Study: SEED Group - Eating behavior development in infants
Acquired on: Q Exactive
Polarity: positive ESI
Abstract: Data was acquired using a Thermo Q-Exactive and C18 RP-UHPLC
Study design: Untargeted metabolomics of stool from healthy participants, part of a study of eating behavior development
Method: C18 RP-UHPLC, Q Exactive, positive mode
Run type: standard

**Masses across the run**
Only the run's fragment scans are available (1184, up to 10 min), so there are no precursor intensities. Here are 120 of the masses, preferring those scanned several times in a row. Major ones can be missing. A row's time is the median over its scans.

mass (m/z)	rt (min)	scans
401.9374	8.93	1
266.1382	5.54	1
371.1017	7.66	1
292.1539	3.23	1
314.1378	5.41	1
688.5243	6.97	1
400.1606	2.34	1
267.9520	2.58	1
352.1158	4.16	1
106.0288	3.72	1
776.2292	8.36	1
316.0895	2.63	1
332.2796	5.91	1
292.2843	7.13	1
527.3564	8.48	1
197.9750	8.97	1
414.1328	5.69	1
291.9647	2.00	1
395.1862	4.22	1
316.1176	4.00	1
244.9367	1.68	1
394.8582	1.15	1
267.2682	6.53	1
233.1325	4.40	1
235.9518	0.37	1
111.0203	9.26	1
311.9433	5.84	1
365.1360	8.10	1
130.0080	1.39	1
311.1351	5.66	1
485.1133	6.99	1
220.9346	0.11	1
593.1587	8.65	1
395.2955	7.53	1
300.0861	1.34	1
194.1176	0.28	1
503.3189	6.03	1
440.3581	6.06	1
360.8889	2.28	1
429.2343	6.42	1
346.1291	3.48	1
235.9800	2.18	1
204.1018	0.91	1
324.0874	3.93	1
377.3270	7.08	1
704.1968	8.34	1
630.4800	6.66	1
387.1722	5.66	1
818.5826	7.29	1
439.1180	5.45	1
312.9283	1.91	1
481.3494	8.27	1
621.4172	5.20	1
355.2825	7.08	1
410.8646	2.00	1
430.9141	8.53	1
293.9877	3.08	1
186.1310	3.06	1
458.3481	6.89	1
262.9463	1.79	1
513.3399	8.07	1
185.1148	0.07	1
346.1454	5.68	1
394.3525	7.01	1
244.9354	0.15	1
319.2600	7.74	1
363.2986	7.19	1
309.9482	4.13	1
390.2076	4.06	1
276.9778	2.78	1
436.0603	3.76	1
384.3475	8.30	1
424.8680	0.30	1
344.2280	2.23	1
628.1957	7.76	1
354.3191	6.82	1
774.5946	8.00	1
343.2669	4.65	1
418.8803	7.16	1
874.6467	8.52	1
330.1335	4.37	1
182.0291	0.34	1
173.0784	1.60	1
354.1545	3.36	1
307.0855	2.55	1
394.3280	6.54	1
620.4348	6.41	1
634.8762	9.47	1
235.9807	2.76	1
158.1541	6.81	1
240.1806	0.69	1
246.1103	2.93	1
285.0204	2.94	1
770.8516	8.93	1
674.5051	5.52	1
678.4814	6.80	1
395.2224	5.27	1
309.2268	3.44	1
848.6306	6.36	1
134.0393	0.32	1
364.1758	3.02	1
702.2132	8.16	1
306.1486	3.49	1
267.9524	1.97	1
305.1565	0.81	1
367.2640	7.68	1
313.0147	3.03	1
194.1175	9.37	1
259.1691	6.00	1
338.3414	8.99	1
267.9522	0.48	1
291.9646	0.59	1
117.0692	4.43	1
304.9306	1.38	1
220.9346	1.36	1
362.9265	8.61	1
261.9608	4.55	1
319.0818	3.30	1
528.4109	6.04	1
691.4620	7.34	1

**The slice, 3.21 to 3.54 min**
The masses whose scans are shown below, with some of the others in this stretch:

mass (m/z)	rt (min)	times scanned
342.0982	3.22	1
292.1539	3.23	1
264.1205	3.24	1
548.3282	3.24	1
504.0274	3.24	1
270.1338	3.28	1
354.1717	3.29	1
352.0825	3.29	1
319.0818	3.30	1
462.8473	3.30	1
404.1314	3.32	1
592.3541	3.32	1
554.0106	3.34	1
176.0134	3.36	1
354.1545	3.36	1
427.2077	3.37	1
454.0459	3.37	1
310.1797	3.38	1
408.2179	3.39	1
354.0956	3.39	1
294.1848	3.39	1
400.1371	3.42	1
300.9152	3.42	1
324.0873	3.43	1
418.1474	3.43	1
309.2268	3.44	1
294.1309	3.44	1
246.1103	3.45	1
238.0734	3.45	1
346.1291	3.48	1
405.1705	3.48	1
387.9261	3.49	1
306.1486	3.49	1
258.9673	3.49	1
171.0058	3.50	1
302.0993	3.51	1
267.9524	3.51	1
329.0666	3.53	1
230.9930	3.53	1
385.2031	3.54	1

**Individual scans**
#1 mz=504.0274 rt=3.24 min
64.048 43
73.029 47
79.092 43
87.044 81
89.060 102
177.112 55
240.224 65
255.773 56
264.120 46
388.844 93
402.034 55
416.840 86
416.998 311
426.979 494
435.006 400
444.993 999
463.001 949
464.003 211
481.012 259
Tentative formulas, best first: C12H21NNaO15P2+, score 0.13. Small ions: 89.060 C4H9O2+, 87.044 C4H7O2+.

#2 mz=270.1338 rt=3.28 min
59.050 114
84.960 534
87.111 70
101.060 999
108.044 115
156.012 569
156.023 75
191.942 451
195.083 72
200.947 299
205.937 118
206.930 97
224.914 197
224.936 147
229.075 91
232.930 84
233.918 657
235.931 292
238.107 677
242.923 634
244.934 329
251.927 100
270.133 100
Best ion formula, uncertain: C13H20NO5+. A better scan would help confirm this. Some main peaks are unassigned, so the spectrum may be mixed.

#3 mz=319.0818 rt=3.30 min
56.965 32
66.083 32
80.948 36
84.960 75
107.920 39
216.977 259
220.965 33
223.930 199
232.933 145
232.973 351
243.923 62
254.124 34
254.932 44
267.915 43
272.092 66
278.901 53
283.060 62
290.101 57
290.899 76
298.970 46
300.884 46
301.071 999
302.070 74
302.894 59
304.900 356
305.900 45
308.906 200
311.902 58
Best ion formula, uncertain: C16H15O7+.

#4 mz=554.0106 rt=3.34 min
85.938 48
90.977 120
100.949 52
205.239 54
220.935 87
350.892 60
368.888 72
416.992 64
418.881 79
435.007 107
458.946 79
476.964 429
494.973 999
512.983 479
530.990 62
Likely inorganic or metal-containing ion. Confidence 0.80.

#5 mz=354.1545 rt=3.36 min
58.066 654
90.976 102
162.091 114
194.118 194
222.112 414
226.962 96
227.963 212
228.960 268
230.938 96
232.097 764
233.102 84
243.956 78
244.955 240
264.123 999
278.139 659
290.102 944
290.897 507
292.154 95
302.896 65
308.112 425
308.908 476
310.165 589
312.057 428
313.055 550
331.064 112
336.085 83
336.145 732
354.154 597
Likely formula C17H23NO7 ([M+H]+, ion C17H24NO7+). Confidence 0.81.
Peaks: m/z 354.154 C17H24NO7+ (precursor); m/z 336.145 C17H22NO6+ loss of H2O; m/z 310.165 C16H24NO5+ loss of CO2; m/z 308.112 C15H18NO6+ loss of C2H6O; m/z 292.154 C16H22NO4+ loss of CH2O3; m/z 290.102 C15H16NO5+; m/z 278.139 C15H20NO4+ loss of C2H4O3; m/z 264.123 C14H18NO4+ loss of C3H6O3; m/z 232.097 C13H14NO3+ loss of C4H10O4; m/z 222.112 C12H16NO3+ loss of C5H8O4; m/z 194.118 C11H16NO2+ loss of C6H8O5; m/z 162.091 C10H12NO+ loss of C7H12O6; m/z 58.066 C3H8N+

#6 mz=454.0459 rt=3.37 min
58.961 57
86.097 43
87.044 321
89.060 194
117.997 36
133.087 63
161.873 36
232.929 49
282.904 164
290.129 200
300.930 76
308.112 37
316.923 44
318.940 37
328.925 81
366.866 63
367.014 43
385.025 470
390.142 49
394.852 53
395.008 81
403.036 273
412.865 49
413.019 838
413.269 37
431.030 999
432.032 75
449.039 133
Small ions: 89.060 C4H9O2+, 87.044 C4H7O2+. Commonly read as 89.060 (polyethylene glycol unit), though other structures fit.

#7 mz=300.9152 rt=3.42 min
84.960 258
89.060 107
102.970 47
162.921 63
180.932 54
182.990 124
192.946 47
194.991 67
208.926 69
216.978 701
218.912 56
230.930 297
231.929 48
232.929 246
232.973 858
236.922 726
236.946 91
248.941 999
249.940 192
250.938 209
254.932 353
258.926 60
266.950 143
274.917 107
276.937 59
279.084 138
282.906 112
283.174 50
Likely inorganic or metal-containing ion. Confidence 0.80.

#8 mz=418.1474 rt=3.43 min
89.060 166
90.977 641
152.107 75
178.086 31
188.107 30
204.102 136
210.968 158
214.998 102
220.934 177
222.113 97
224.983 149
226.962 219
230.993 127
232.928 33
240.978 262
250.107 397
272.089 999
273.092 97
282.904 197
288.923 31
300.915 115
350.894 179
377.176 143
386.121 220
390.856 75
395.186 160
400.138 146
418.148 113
Ion formula C19H25NNaO8+; adduct and structure open. This ion alone may not settle the call. Some main peaks are unassigned, so the spectrum may be mixed.

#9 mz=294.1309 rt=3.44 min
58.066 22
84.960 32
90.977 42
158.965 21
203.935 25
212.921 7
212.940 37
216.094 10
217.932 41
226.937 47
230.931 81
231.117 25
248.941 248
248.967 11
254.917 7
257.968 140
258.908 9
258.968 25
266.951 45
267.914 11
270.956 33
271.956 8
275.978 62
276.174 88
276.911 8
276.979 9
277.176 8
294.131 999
Ion formula C13H21NNaO5+; adduct and structure open. This ion alone may not settle the call.

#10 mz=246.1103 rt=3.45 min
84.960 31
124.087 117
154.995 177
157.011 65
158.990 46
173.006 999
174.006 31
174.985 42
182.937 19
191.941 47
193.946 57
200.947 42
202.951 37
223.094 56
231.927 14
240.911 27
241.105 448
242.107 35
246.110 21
Best ion formula, uncertain: C14H16NO3+. A better scan would help confirm this. Some main peaks are unassigned, so the spectrum may be mixed.

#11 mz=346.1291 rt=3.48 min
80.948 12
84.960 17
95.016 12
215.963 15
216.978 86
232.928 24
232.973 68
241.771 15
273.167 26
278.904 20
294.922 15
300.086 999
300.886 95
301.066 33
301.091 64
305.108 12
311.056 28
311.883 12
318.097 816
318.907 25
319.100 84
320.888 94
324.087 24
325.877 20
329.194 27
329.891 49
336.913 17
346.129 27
Tentative formulas, best first: C19H24NOS2+, score 0.22. Losses from the precursor: C2H4 to 318.097, C2H6O to 300.086.

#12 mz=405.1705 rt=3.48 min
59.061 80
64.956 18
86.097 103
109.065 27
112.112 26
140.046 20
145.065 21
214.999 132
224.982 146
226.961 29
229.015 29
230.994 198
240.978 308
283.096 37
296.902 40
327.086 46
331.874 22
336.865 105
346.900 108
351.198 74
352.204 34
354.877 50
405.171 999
Small ions: 112.112 C7H14N+, 86.097 C5H12N+, 59.061 C2H7N2+. Commonly read as 86.097 (leucine or isoleucine immonium), though other structures fit.

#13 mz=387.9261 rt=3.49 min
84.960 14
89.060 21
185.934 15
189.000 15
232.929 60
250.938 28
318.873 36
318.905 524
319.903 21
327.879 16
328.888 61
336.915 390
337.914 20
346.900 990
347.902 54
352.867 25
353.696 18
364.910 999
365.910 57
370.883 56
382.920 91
Likely inorganic or metal-containing ion. Confidence 0.80.

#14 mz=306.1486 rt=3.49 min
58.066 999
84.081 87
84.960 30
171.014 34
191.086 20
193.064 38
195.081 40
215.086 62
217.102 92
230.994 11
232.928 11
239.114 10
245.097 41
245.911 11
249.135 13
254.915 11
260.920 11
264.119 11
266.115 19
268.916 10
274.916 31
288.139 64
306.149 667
Best ion formula, uncertain: C20H20NO2+. Confidence 0.57.
Peaks: m/z 306.149 C20H20NO2+ (precursor); m/z 288.139 C20H18NO+ loss of H2O; m/z 245.097 C18H13O+ loss of C2H7NO; m/z 217.102 C17H13+ loss of C3H7NO2; m/z 215.086 C17H11+ loss of C3H9NO2; m/z 195.081 C14H11O+ loss of C6H9NO; m/z 84.081 C5H10N+; m/z 58.066 C3H8N+

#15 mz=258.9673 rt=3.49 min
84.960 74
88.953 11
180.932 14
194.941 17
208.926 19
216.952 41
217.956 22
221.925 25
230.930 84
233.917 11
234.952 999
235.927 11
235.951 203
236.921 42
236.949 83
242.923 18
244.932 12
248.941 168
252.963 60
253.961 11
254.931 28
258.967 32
Likely inorganic or metal-containing ion. Confidence 0.80.

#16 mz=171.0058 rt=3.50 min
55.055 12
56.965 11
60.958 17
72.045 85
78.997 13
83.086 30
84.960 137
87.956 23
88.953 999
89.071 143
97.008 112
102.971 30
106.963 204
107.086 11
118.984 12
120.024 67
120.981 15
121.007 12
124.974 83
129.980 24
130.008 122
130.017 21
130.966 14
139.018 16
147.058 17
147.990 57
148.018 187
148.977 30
Unassigned.

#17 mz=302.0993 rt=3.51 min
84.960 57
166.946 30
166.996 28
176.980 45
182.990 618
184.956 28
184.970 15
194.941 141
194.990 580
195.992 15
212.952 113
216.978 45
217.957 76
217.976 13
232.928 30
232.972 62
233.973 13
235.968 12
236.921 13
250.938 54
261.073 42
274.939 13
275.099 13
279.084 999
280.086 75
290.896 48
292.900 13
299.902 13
Best ion formula, uncertain: C16H16NO5+. A better scan would help confirm this. Some main peaks are unassigned, so the spectrum may be mixed.

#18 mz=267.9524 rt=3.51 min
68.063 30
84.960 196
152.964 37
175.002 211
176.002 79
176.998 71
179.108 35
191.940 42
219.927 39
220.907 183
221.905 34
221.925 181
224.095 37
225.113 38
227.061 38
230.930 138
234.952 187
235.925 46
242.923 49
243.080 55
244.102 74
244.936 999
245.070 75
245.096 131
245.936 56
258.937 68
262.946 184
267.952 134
Likely inorganic or metal-containing ion. A better scan would help confirm this. Confidence 0.78.

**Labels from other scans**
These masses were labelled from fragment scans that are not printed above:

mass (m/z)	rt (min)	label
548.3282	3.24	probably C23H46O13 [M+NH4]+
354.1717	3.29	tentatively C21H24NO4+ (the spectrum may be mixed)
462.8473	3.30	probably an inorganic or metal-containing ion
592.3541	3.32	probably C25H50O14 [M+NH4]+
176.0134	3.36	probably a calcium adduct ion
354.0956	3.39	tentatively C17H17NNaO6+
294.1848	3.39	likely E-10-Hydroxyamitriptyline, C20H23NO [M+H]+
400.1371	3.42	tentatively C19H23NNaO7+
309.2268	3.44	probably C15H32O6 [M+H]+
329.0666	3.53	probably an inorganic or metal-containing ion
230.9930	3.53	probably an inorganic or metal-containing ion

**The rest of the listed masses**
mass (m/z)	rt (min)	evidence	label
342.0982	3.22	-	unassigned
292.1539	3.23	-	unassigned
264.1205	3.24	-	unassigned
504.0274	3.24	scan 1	unassigned
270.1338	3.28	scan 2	tentatively C13H20NO5+ (the spectrum may be mixed)
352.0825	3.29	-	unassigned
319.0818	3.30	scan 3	tentatively C16H15O7+
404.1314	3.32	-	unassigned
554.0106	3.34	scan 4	probably an inorganic or metal-containing ion
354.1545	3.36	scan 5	probably C17H23NO7 [M+H]+
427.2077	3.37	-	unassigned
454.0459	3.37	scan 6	unassigned
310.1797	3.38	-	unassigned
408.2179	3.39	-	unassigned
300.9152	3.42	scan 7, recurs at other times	probably an inorganic or metal-containing ion (perhaps background, or a peak's tail)
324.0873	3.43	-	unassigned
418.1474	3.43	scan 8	probably C19H25NNaO8+ (the spectrum may be mixed)
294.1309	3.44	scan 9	probably C13H21NNaO5+
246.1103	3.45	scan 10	tentatively C14H16NO3+ (the spectrum may be mixed)
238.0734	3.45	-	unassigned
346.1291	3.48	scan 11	unassigned
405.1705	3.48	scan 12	unassigned
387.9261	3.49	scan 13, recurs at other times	probably an inorganic or metal-containing ion (perhaps background, or a peak's tail)
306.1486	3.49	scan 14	tentatively C20H20NO2+
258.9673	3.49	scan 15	probably an inorganic or metal-containing ion
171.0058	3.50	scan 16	unassigned
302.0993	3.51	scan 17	tentatively C16H16NO5+ (the spectrum may be mixed)
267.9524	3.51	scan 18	probably an inorganic or metal-containing ion
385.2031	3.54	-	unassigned